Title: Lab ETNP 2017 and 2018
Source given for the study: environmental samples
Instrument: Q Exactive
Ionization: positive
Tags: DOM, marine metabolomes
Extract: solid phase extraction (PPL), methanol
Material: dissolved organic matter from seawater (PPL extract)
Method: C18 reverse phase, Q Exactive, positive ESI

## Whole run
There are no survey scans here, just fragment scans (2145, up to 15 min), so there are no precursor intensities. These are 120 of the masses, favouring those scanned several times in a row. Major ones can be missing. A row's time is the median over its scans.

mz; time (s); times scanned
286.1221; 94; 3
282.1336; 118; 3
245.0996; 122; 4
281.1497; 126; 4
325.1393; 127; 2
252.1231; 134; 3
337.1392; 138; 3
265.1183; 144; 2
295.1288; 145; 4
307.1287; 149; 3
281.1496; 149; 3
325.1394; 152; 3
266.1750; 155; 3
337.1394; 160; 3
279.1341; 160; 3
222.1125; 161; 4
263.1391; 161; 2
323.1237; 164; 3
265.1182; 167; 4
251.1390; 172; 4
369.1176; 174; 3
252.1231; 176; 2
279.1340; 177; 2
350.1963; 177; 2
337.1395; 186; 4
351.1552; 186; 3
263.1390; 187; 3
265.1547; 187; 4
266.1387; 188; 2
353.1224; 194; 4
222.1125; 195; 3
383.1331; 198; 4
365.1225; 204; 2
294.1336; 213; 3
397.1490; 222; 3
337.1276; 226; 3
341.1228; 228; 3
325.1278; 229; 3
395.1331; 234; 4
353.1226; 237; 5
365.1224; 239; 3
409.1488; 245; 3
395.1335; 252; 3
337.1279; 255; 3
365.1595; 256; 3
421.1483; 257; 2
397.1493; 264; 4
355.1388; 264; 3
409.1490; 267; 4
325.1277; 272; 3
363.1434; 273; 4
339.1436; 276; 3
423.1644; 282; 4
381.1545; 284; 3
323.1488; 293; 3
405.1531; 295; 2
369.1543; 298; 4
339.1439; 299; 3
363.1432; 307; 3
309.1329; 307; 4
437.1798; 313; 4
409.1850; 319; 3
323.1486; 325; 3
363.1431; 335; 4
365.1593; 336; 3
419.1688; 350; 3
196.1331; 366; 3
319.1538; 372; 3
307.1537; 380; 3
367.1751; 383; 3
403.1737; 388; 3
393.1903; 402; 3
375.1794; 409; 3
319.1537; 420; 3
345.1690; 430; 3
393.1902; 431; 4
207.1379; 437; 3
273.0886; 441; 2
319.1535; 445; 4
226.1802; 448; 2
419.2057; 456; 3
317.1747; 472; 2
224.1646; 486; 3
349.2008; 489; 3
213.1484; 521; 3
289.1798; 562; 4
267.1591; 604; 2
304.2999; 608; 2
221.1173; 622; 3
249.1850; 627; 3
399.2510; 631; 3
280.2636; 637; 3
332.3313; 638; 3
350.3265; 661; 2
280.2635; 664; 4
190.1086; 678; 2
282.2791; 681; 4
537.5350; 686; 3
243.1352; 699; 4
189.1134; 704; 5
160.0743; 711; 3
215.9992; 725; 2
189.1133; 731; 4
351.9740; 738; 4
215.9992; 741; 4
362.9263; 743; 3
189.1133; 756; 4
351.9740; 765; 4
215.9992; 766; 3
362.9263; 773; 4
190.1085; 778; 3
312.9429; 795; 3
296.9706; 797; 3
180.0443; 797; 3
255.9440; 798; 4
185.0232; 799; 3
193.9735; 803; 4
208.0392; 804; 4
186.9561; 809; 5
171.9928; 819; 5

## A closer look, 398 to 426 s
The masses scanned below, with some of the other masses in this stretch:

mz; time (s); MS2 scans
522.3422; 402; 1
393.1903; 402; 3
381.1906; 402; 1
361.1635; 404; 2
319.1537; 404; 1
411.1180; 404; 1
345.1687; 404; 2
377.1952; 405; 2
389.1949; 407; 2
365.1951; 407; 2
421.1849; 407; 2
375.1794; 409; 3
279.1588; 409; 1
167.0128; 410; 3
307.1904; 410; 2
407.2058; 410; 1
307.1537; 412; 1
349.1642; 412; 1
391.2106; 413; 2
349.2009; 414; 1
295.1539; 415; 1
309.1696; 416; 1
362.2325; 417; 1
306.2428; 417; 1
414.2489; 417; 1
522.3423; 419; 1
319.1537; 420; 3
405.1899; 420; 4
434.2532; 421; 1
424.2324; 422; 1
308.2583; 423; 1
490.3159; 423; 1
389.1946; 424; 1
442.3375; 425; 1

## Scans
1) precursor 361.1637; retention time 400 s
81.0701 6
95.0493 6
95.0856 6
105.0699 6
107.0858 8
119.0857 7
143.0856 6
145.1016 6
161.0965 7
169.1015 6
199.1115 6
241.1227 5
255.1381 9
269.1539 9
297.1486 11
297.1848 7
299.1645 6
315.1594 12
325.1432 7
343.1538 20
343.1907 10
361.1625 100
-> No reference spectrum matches. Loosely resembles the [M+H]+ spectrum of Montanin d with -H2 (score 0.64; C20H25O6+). Tentative formulas, best first: C20H25O6+, score 0.85. Top candidate: [M+H]+ of C20H24O6. Assuming C20H25O6+: fragments: 343.1538 C20H23O5+, 325.1432 C20H21O4+, 315.1594 C19H23O4+, 299.1645 C19H23O3+, 297.1486 C19H21O3+, 269.1539 C18H21O2+, 255.1381 C17H19O2+, 241.1227 C16H17O2+, 199.1115 C14H15O+, 169.1015 C13H13+, 161.0965 C11H13O+, 143.0856 C11H11+, 119.0857 C9H11+, 107.0858 C8H11+, 105.0699 C8H9+, 95.0856 C7H11+, 95.0493 C6H7O+, 81.0701 C6H9+. Precursor loses H2O to 343.1538, 2 H2O to 325.1432, CH2O2 to 315.1594, CH2O2 + H2O to 297.1486.

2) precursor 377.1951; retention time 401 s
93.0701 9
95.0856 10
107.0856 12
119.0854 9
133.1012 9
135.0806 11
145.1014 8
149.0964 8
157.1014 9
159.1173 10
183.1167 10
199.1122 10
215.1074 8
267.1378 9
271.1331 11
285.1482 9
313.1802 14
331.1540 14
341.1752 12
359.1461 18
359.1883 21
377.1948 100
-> Ion C21H29O6+, likely [M+H]+ of C21H28O6; structure open. (p = 0.89).
Assigned peaks: 93.0701 C7H9+; 95.0856 C7H11+; 107.0856 C8H11+; 119.0854 C9H11+; 135.0806 C9H11O+; 149.0964 C10H13O+; 157.1014 C12H13+; 159.1173 C12H15+; 183.1167 C14H15+; 199.1122 C14H15O+; 215.1074 C14H15O2+; 267.1378 C18H19O2+; 271.1331 C17H19O3+; 285.1482 C18H21O3+ loss of C3H8O3; 313.1802 C20H25O3+ loss of CH2O2 + H2O; 331.1540 C19H23O5+ loss of C2H6O; 341.1752 C21H25O4+ loss of 2 H2O; 377.1948 C21H29O6+ (precursor)

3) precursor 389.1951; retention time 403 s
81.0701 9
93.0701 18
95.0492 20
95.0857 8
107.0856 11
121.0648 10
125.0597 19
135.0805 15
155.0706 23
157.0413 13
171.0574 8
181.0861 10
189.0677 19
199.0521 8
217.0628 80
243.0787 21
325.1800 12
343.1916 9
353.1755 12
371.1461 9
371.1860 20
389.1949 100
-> Ion C22H29O6+, likely [M+H]+ of C22H28O6; structure open. This scan alone may not settle the call. (p = 0.74).
Assigned peaks: 81.0701 C6H9+; 93.0701 C7H9+; 95.0492 C6H7O+; 95.0857 C7H11+; 107.0856 C8H11+; 121.0648 C8H9O+; 125.0597 C7H9O2+; 135.0805 C9H11O+; 155.0706 C8H11O3+; 181.0861 C10H13O3+; 325.1800 C21H25O3+ loss of CH2O2 + H2O; 353.1755 C22H25O4+ loss of 2 H2O; 371.1860 C22H27O5+ loss of H2O; 389.1949 C22H29O6+ (precursor)

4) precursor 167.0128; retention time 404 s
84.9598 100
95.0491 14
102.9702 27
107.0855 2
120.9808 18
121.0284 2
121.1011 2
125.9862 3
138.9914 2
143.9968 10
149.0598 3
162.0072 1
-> Likely inorganic or metal-containing ion. (p = 0.80)

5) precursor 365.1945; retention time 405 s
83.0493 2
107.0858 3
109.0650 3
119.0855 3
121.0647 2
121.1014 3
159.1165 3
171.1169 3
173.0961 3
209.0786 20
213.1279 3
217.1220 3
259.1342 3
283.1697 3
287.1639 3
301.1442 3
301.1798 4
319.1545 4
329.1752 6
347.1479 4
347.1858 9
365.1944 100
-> Ion C20H29O6+, likely [M+H]+ of C20H28O6; structure open. This scan alone may not settle the call. (p = 0.82).
Assigned peaks: 83.0493 C5H7O+; 107.0858 C8H11+; 109.0650 C7H9O+; 119.0855 C9H11+; 121.0647 C8H9O+; 121.1014 C9H13+; 159.1165 C12H15+; 171.1169 C13H15+; 173.0961 C12H13O+; 213.1279 C15H17O+; 217.1220 C14H17O2+; 283.1697 C19H23O2+; 287.1639 C18H23O3+ loss of C2H6O3; 301.1442 C18H21O4+; 301.1798 C19H25O3+ loss of CH2O2 + H2O; 319.1545 C18H23O5+ loss of C2H6O; 329.1752 C20H25O4+ loss of 2 H2O; 347.1858 C20H27O5+ loss of H2O; 365.1944 C20H29O6+ (precursor)

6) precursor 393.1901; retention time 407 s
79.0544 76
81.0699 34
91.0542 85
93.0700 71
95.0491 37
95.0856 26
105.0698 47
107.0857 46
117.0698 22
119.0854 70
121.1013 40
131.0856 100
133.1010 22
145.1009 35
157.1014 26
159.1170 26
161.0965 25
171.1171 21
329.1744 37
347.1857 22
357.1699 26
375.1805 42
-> Ion C21H29O7+, likely [M+H]+ of C21H28O7; structure open. (p = 0.86).
Assigned peaks: 79.0544 C6H7+; 81.0699 C6H9+; 91.0542 C7H7+; 93.0700 C7H9+; 95.0491 C6H7O+; 95.0856 C7H11+; 105.0698 C8H9+; 107.0857 C8H11+; 117.0698 C9H9+; 119.0854 C9H11+; 121.1013 C9H13+; 131.0856 C10H11+; 157.1014 C12H13+; 159.1170 C12H15+; 161.0965 C11H13O+; 171.1171 C13H15+; 329.1744 C20H25O4+ loss of CH2O2 + H2O; 347.1857 C20H27O5+ loss of CH2O2; 357.1699 C21H25O5+ loss of 2 H2O; 375.1805 C21H27O6+ loss of H2O

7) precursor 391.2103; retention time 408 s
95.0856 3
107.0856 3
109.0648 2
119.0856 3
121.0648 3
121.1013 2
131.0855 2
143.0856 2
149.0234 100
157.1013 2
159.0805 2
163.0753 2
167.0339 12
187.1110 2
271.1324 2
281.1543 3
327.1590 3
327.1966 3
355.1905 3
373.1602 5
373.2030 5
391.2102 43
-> Ion C22H31O6+, likely [M+H]+ of C22H30O6; structure open. (p = 0.87).
Assigned peaks: 149.0234 C8H5O3+; 167.0339 C8H7O4+; 391.2102 C22H31O6+ (precursor)

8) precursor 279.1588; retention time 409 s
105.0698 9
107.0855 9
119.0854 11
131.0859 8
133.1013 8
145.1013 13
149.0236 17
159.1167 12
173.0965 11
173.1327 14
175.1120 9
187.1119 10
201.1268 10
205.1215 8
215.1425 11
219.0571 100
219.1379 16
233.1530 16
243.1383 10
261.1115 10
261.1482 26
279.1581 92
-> Ion C16H23O4+, likely [M+H]+ of C16H22O4; structure open. This scan alone may not settle the call. (p = 0.76).
Assigned peaks: 105.0698 C8H9+; 107.0855 C8H11+; 119.0854 C9H11+; 131.0859 C10H11+; 149.0236 C8H5O3+; 159.1167 C12H15+; 173.0965 C12H13O+; 173.1327 C13H17+; 175.1120 C12H15O+; 187.1119 C13H15O+ loss of C3H8O3; 201.1268 C14H17O+ loss of C2H6O3; 205.1215 C13H17O2+ loss of C3H6O2; 215.1425 C15H19O+ loss of CH2O2 + H2O; 219.1379 C14H19O2+ loss of C2H4O2; 233.1530 C15H21O2+ loss of CH2O2; 243.1383 C16H19O2+ loss of 2 H2O; 261.1482 C16H21O3+ loss of H2O; 279.1581 C16H23O4+ (precursor)

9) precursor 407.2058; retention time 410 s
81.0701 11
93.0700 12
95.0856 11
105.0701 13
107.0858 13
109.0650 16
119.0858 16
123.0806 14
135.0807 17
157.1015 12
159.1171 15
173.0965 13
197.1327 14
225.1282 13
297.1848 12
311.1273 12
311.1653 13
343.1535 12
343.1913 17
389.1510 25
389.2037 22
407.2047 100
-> Ion C22H31O7+, likely [M+H]+ of C22H30O7; structure open. This scan alone may not settle the call. (p = 0.79).
Assigned peaks: 81.0701 C6H9+; 93.0700 C7H9+; 95.0856 C7H11+; 105.0701 C8H9+; 107.0858 C8H11+; 109.0650 C7H9O+; 119.0858 C9H11+; 123.0806 C8H11O+; 135.0807 C9H11O+; 157.1015 C12H13+; 159.1171 C12H15+; 173.0965 C12H13O+; 197.1327 C15H17+; 225.1282 C16H17O+; 297.1848 C20H25O2+; 311.1273 C19H19O4+; 343.1535 C20H23O5+; 343.1913 C21H27O4+ loss of CH2O2 + H2O; 407.2047 C22H31O7+ (precursor)

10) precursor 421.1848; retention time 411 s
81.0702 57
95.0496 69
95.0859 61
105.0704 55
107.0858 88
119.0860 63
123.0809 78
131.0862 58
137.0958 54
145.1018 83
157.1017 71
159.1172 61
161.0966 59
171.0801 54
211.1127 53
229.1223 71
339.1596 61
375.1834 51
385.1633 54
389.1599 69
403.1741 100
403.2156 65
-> Ion formula probably C22H29O8+. This scan alone may not settle the call. (p = 0.89).
Assigned peaks: 81.0702 C6H9+; 95.0496 C6H7O+; 95.0859 C7H11+; 105.0704 C8H9+; 107.0858 C8H11+; 119.0860 C9H11+; 123.0809 C8H11O+; 131.0862 C10H11+; 137.0958 C9H13O+; 157.1017 C12H13+; 159.1172 C12H15+; 161.0966 C11H13O+; 171.0801 C12H11O+; 211.1127 C15H15O+; 229.1223 C15H17O2+; 339.1596 C21H23O4+; 389.1599 C21H25O7+ loss of CH4O

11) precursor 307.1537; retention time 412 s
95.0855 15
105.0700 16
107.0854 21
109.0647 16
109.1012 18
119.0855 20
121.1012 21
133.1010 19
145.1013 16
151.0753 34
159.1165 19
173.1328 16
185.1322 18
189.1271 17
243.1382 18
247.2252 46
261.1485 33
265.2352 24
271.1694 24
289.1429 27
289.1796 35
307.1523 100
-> Ion C17H23O5+, likely [M+H]+ of C17H22O5; structure open. (p = 0.77).
Assigned peaks: 95.0855 C7H11+; 105.0700 C8H9+; 107.0854 C8H11+; 109.0647 C7H9O+; 109.1012 C8H13+; 119.0855 C9H11+; 121.1012 C9H13+; 151.0753 C9H11O2+; 159.1165 C12H15+; 173.1328 C13H17+; 185.1322 C14H17+; 189.1271 C13H17O+; 243.1382 C16H19O2+ loss of CH2O2 + H2O; 261.1485 C16H21O3+ loss of CH2O2; 289.1429 C17H21O4+ loss of H2O; 307.1523 C17H23O5+ (precursor)
Possible structures for C17H22O5 [M+H]+ (probability): Tenulin, CC1CC2OC(=O)C3(C)C2C(OC3(C)O)C2(C)C(=O)C=CC12 9%; Arnicolide A, CC(=O)OC1C2C(CC(C)C3C=CC(=O)C31C)OC(=O)C2C 4%; not listed 87%

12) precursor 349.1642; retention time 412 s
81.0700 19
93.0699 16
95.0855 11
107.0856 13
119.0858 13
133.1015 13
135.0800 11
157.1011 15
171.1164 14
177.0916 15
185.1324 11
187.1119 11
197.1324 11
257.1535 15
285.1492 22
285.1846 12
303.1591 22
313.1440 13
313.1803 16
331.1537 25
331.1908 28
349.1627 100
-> Ion C19H25O6+, likely [M+H]+ of C19H24O6; structure open. (p = 0.84).
Assigned peaks: 81.0700 C6H9+; 93.0699 C7H9+; 95.0855 C7H11+; 107.0856 C8H11+; 119.0858 C9H11+; 135.0800 C9H11O+; 157.1011 C12H13+; 171.1164 C13H15+; 177.0916 C11H13O2+; 185.1324 C14H17+; 187.1119 C13H15O+; 197.1324 C15H17+; 257.1535 C17H21O2+ loss of C2H4O4; 285.1492 C18H21O3+ loss of CH2O2 + H2O; 303.1591 C18H23O4+ loss of CH2O2; 313.1440 C19H21O4+ loss of 2 H2O; 331.1537 C19H23O5+ loss of H2O; 349.1627 C19H25O6+ (precursor)

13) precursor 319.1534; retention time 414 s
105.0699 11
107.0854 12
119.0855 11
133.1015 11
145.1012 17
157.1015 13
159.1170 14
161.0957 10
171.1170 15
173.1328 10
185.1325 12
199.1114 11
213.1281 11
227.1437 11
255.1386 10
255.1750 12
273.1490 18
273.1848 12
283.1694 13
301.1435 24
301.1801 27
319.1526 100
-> Ion formula C18H23O5+; adduct and structure open. (p = 1.00).
Assigned peaks: 105.0699 C8H9+; 107.0854 C8H11+; 119.0855 C9H11+; 157.1015 C12H13+; 159.1170 C12H15+; 161.0957 C11H13O+; 171.1170 C13H15+; 173.1328 C13H17+; 185.1325 C14H17+; 199.1114 C14H15O+; 213.1281 C15H17O+; 227.1437 C16H19O+ loss of C2H4O4; 255.1386 C17H19O2+ loss of CH2O2 + H2O; 273.1490 C17H21O3+ loss of CH2O2; 301.1435 C18H21O4+ loss of H2O; 319.1526 C18H23O5+ (precursor)

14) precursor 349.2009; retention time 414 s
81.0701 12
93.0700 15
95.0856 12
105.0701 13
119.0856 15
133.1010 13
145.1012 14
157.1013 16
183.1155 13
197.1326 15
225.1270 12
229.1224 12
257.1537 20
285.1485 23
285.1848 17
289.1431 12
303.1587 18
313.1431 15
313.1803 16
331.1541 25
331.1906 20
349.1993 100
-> Ion formula C20H29O5+; adduct and structure open. (p = 0.99).
Assigned peaks: 81.0701 C6H9+; 93.0700 C7H9+; 95.0856 C7H11+; 105.0701 C8H9+; 119.0856 C9H11+; 157.1013 C12H13+; 197.1326 C15H17+; 229.1224 C15H17O2+; 257.1537 C17H21O2+ loss of C3H8O3; 285.1485 C18H21O3+; 285.1848 C19H25O2+ loss of CH2O2 + H2O; 289.1431 C17H21O4+ loss of C3H8O; 303.1587 C18H23O4+ loss of C2H6O; 313.1803 C20H25O3+ loss of 2 H2O; 331.1906 C20H27O4+ loss of H2O; 349.1993 C20H29O5+ (precursor)
Possible structures for C20H28O5 [M+H]+ (probability): Tricholomalide A, C=C1COC2C3C(=O)CC(C(C)C)C3(C)CC3OC(=O)CC3(C)C12O 7%; CC(C)C12C=C3C(O)CC4C5(C)CCC(OC5=O)C4(C)C3(CC1)OO2 5%; not listed 88%

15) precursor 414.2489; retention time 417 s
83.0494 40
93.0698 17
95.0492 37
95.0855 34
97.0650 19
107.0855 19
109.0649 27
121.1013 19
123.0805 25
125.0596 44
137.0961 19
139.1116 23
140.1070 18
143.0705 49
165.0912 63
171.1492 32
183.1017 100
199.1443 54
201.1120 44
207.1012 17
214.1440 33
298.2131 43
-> Ion C21H36NO7+, likely [M+H]+ of C21H35NO7; structure open. (p = 0.89).
Assigned peaks: 83.0494 C5H7O+; 93.0698 C7H9+; 95.0492 C6H7O+; 95.0855 C7H11+; 97.0650 C6H9O+; 107.0855 C8H11+; 109.0649 C7H9O+; 121.1013 C9H13+; 123.0805 C8H11O+; 125.0596 C7H9O2+; 137.0961 C9H13O+; 139.1116 C9H15O+; 140.1070 C8H14NO+; 143.0705 C7H11O3+; 165.0912 C10H13O2+; 183.1017 C10H15O3+; 201.1120 C10H17O4+; 207.1012 C12H15O3+; 214.1440 C11H20NO3+

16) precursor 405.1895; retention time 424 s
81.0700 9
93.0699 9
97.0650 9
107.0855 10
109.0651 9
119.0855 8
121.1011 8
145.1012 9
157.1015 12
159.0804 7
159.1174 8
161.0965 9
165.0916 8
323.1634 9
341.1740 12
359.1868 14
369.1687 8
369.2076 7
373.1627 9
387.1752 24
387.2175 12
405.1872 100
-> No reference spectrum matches. No confident formula. Precursor loses CH4O to 373.1627, 2 H2O to 369.1687, CH2O2 + H2O to 341.1740. Low-mass fragments fit 157.1015 C12H13+, 121.1011 C9H13+, 119.0855 C9H11+, 109.0651 C7H9O+, 107.0855 C8H11+, 97.0650 C6H9O+, 93.0699 C7H9+, 81.0700 C6H9+.

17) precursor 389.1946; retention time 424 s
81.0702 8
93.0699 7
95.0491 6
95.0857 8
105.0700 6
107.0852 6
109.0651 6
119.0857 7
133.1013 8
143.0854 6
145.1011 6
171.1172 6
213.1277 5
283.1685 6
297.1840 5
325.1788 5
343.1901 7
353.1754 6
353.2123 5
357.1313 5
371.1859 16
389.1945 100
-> Ion formula probably C22H29O6+. This scan alone may not settle the call. (p = 0.87).
Assigned peaks: 81.0702 C6H9+; 93.0699 C7H9+; 95.0491 C6H7O+; 95.0857 C7H11+; 105.0700 C8H9+; 107.0852 C8H11+; 109.0651 C7H9O+; 119.0857 C9H11+; 143.0854 C11H11+; 171.1172 C13H15+; 213.1277 C15H17O+; 283.1685 C19H23O2+; 343.1901 C21H27O4+ loss of CH2O2; 353.1754 C22H25O4+ loss of 2 H2O; 371.1859 C22H27O5+ loss of H2O; 389.1945 C22H29O6+ (precursor)
Possible structures for C22H28O6 [M+H]+ (probability): Quassin, COC1=CC(C)C2CC3OC(=O)CC4C(C)=C(OC)C(=O)C(C2(C)C1=O)C34C 13%; CC12CCC(=O)C=C1CCC1C2C(=O)CC2(C)C1CCC21OC(=O)C(O)C1O 5%; COC1=CC(C)C2CC3OC(=O)C=C4C(C)C5OCOC5C(C43C)C2(C)C1=O 5%; not listed 77%

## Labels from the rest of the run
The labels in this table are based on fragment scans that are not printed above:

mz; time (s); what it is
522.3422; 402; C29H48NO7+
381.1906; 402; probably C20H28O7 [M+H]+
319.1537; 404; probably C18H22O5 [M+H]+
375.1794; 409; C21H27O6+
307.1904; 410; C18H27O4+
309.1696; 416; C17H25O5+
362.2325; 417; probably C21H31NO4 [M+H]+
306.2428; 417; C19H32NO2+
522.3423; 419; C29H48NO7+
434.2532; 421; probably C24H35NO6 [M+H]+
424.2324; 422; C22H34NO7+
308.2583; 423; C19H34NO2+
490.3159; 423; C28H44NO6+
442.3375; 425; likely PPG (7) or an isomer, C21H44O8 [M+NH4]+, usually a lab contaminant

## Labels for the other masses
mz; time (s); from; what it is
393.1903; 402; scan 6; probably C21H28O7 [M+H]+
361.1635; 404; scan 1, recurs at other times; not assigned (perhaps background, or a peak's tail)
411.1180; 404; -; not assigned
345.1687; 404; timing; probably [M+H-2H2O]+ of the molecule that gives 381.1906 (C20H28O7)
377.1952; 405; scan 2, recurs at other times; probably C21H28O6 [M+H]+ (perhaps background, or a peak's tail)
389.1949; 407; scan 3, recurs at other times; probably C22H28O6 [M+H]+ (perhaps background, or a peak's tail)
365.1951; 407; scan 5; probably C20H28O6 [M+H]+
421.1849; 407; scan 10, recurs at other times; tentatively C22H29O8+ (perhaps background, or a peak's tail)
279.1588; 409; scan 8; probably C16H22O4 [M+H]+
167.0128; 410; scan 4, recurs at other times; probably an inorganic or metal-containing ion (perhaps background, or a peak's tail)
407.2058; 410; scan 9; probably C22H30O7 [M+H]+
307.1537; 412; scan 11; probably C17H22O5 [M+H]+
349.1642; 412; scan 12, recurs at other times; probably C19H24O6 [M+H]+ (perhaps background, or a peak's tail)
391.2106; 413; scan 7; probably C22H30O6 [M+H]+
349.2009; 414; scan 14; C20H29O5+
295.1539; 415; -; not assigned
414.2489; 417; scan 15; probably C21H35NO7 [M+H]+
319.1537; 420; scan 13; C18H23O5+
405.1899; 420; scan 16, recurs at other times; not assigned (perhaps background, or a peak's tail)
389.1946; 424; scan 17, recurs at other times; tentatively C22H29O6+ (perhaps background, or a peak's tail)

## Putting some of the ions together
- At 402 s, 2 masses probably come from one molecule, C20H28O7: 381.1906 [M+H]+ and 345.1687 [M+H-2H2O]+.